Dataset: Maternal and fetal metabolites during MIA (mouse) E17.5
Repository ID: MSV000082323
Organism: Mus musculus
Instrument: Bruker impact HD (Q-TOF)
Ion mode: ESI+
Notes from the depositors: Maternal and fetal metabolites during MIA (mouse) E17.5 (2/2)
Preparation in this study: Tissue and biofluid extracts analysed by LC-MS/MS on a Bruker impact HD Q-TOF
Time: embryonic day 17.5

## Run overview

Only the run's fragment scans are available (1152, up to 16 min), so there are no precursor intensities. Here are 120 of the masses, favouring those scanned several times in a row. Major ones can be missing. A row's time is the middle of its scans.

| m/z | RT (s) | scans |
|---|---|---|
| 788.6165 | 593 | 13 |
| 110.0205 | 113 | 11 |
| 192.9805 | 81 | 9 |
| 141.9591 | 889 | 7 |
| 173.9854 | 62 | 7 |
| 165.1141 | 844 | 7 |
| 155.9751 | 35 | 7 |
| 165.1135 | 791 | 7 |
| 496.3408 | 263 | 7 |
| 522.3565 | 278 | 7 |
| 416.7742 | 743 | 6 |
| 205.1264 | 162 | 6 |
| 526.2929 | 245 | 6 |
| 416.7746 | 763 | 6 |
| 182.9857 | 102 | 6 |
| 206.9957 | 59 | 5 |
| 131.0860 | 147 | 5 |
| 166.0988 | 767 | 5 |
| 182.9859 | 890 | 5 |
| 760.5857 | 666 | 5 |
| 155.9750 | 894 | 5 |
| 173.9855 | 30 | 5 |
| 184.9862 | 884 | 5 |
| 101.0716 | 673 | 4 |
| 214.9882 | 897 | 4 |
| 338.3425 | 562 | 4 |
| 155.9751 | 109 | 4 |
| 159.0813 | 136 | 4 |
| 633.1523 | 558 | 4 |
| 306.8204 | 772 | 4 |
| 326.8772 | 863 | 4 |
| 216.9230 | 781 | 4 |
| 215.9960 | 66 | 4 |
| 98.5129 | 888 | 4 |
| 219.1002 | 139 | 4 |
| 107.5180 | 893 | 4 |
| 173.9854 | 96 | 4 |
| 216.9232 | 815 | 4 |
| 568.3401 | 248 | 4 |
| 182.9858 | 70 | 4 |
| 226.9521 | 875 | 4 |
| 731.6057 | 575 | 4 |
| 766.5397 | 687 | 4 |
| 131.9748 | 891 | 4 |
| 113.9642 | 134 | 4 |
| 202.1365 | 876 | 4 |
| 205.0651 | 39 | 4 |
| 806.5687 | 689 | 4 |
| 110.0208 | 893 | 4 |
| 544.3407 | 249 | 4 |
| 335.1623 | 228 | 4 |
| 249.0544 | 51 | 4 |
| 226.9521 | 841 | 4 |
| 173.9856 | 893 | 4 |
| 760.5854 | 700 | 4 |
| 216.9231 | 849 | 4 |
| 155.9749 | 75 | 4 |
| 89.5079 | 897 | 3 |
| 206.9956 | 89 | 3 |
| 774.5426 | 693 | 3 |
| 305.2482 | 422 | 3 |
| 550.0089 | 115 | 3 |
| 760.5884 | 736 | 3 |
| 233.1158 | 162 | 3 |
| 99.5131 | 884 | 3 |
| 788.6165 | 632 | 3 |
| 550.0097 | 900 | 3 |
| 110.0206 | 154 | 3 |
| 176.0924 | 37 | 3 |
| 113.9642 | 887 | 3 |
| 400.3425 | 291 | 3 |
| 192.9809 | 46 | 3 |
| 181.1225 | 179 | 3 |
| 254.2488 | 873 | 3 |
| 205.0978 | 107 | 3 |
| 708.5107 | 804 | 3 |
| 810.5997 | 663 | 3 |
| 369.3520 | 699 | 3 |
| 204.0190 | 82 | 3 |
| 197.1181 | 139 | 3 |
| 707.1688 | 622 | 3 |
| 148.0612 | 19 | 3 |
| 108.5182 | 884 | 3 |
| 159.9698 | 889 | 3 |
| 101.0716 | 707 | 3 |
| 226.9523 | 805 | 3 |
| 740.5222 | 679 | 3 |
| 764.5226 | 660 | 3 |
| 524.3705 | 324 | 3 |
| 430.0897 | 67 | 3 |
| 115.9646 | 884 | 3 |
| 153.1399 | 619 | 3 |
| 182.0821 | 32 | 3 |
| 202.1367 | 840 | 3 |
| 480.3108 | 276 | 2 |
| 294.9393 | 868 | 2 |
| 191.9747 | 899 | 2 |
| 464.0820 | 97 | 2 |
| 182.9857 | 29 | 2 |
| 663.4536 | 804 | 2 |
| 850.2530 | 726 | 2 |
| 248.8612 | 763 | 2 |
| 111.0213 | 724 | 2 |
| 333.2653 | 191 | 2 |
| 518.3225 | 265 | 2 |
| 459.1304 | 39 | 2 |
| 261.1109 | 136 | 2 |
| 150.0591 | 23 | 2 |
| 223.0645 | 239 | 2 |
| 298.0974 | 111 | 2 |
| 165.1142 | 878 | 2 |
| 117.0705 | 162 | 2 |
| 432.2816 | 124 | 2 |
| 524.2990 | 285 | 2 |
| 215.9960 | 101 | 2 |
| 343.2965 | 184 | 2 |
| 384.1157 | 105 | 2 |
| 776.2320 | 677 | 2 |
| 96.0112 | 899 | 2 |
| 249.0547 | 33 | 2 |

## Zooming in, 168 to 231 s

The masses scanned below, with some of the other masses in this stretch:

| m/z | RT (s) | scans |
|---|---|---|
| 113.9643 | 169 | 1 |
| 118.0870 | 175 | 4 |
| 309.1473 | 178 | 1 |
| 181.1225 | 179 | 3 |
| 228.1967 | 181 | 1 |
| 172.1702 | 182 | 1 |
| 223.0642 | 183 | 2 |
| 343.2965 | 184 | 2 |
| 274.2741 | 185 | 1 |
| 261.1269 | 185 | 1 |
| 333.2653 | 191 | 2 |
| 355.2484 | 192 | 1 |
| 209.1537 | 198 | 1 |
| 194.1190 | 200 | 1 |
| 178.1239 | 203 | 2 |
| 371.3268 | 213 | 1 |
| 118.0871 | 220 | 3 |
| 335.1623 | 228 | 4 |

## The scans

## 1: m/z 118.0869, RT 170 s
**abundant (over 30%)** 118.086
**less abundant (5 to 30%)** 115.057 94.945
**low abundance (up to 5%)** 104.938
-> Best ion formula, uncertain: C5H12NO2+.

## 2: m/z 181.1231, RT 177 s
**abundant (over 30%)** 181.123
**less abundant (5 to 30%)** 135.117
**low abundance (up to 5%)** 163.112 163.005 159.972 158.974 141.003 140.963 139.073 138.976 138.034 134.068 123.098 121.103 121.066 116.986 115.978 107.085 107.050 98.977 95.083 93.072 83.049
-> C11H17O2+; most likely C11H16O2 as [M+H]+. No structure assigned. (p = 0.89).
Assigned peaks:
- m/z 83.049 C5H7O+ (loss of C6H10O)
- m/z 107.050 C7H7O+ (loss of C4H10O)
- m/z 107.085 C8H11+ (loss of C3H6O2)
- m/z 135.117 C10H15+ (loss of CH2O2)
- m/z 163.112 C11H15O+ (loss of H2O)
- m/z 181.123 C11H17O2+ precursor
Candidates for C11H16O2 [M+H]+, with the chance of each:
- Dihydroactinidiolide, CC1(C)CCCC2(C)OC(=O)C=C12 (0.29)
- 4,7-dimethyl-3,4,5,6,7,8-hexahydrochromen-2-one, CC1CCC2=C(C1)OC(=O)CC2C (0.03)
- 2,2,3-trimethyl-4-oxatricyclo[4.3.0.03,8]nonan-5-one, CC1(C)C2CC3CC2C(=O)OC31C (0.03)
- not listed (0.65)

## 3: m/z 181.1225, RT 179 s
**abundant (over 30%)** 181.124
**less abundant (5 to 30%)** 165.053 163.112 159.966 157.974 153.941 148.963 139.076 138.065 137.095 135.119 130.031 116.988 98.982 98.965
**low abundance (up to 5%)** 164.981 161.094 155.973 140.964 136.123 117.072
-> C11H17O2+; most likely C11H16O2 as [M+H]+. No structure assigned.

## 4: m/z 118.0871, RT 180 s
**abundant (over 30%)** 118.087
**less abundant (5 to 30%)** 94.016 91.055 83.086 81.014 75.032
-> Best ion formula, uncertain: C5H12NO2+. A better scan would help confirm this.

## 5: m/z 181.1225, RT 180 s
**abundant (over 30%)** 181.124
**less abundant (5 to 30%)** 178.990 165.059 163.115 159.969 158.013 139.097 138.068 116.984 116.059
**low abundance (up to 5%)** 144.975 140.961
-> C11H17O2+; most likely C11H16O2 as [M+H]+. No structure assigned.

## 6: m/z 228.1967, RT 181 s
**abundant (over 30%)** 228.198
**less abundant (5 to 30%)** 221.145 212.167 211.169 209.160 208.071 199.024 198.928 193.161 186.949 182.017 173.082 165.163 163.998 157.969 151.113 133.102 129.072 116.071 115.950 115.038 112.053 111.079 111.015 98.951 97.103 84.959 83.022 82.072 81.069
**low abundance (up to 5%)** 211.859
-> C13H26NO2+; most likely C13H25NO2 as [M+H]+. No structure assigned.

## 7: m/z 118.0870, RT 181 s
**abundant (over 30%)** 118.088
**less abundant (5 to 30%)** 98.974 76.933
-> Best ion formula, uncertain: C5H12NO2+. A better scan would help confirm this.

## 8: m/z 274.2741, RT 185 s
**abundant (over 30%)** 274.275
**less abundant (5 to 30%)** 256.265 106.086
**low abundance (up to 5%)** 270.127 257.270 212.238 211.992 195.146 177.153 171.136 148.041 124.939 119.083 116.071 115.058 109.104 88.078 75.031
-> Composition C16H36NO2+; not identified further.

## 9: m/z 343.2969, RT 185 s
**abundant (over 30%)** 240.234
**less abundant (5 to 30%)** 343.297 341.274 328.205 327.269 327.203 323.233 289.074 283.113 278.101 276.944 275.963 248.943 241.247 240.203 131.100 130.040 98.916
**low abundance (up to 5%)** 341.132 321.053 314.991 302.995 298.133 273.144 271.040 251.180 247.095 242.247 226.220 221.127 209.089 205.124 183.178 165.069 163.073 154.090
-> Best ion formula, uncertain: C19H39N2O3+. (p = 0.90).
Assigned peaks:
- m/z 240.234 C15H30NO+ (loss of C4H9NO2)
- m/z 242.247 C15H32NO+ (loss of C4H7NO2)
- m/z 343.297 C19H39N2O3+ precursor

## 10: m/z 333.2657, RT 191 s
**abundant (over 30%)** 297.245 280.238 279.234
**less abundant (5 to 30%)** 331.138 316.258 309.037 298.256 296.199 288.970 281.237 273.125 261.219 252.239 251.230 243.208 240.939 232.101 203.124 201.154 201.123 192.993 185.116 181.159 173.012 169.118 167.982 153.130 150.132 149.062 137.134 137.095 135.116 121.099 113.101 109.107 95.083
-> Best ion formula, uncertain: C18H37O5+. A better scan would help confirm this. Some main peaks are unassigned, so the spectrum may be mixed.

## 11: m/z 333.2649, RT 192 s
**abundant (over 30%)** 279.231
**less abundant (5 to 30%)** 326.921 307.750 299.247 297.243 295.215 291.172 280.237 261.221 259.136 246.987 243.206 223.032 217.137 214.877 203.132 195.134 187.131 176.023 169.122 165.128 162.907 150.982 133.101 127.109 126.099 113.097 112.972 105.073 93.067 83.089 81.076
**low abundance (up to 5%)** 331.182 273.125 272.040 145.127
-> Best ion formula, uncertain: C18H37O5+. (p = 0.84).
Assigned peaks:
- m/z 113.097 C7H13O+
- m/z 133.101 C10H13+
- m/z 165.128 C11H17O+
- m/z 169.122 C10H17O2+
- m/z 261.221 C18H29O+
- m/z 279.231 C18H31O2+ (loss of 3 H2O)
- m/z 297.243 C18H33O3+ (loss of 2 H2O)
Candidates for C18H36O5 [M+H]+, with the chance of each:
- Isophloionolic acid, O=C(O)CCCCCCCC(O)C(O)CCCCCCCCO (0.07)
- 9,10,12-trihydroxyoctadecanoic acid, CCCCCCC(O)CC(O)C(O)CCCCCCCC(=O)O (0.06)
- 9,10,13-trihydroxystearic acid, CCCCCC(O)CCC(O)C(O)CCCCCCCC(=O)O (0.04)
- not listed (0.83)

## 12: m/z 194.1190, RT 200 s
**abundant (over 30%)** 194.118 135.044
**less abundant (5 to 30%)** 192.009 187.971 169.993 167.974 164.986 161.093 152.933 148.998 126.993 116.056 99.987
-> Best ion formula, uncertain: C11H16NO2+. A better scan would help confirm this.

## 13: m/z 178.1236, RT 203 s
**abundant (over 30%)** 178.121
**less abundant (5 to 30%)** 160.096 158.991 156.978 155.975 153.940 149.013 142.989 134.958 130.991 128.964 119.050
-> Best ion formula, uncertain: C11H16NO+. A better scan would help confirm this.

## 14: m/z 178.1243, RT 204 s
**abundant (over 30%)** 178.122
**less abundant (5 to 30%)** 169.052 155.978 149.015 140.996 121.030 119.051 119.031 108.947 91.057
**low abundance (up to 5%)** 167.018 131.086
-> Best ion formula, uncertain: C11H16NO+. A better scan would help confirm this.

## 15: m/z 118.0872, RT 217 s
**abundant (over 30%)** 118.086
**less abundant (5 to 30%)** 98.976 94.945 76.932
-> Best ion formula, uncertain: C5H12NO2+. A better scan would help confirm this.

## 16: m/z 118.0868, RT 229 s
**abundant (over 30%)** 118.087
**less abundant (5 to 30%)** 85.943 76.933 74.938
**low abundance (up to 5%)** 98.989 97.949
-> Best ion formula, uncertain: C5H12NO2+.

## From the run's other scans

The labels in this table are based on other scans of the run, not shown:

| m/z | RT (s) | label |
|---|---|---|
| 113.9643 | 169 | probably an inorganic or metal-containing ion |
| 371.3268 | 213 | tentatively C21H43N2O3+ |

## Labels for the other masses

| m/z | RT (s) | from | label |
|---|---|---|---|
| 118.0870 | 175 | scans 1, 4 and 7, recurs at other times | tentatively C5H12NO2+ (perhaps background, or a peak's tail) |
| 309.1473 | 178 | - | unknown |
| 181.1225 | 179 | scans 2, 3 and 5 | probably C11H16O2 [M+H]+ |
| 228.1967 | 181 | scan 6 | probably C13H25NO2 [M+H]+ |
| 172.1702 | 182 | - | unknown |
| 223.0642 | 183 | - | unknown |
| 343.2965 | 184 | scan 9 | tentatively C19H39N2O3+ |
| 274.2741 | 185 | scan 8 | probably C16H36NO2+ |
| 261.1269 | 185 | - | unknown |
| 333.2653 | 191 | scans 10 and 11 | tentatively C18H37O5+ (the spectrum may be mixed) |
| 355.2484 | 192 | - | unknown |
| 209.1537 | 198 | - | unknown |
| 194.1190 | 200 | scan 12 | tentatively C11H16NO2+ |
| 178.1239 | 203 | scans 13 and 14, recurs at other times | tentatively C11H16NO+ (perhaps background, or a peak's tail) |
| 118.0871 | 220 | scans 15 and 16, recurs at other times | tentatively C5H12NO2+ (perhaps background, or a peak's tail) |
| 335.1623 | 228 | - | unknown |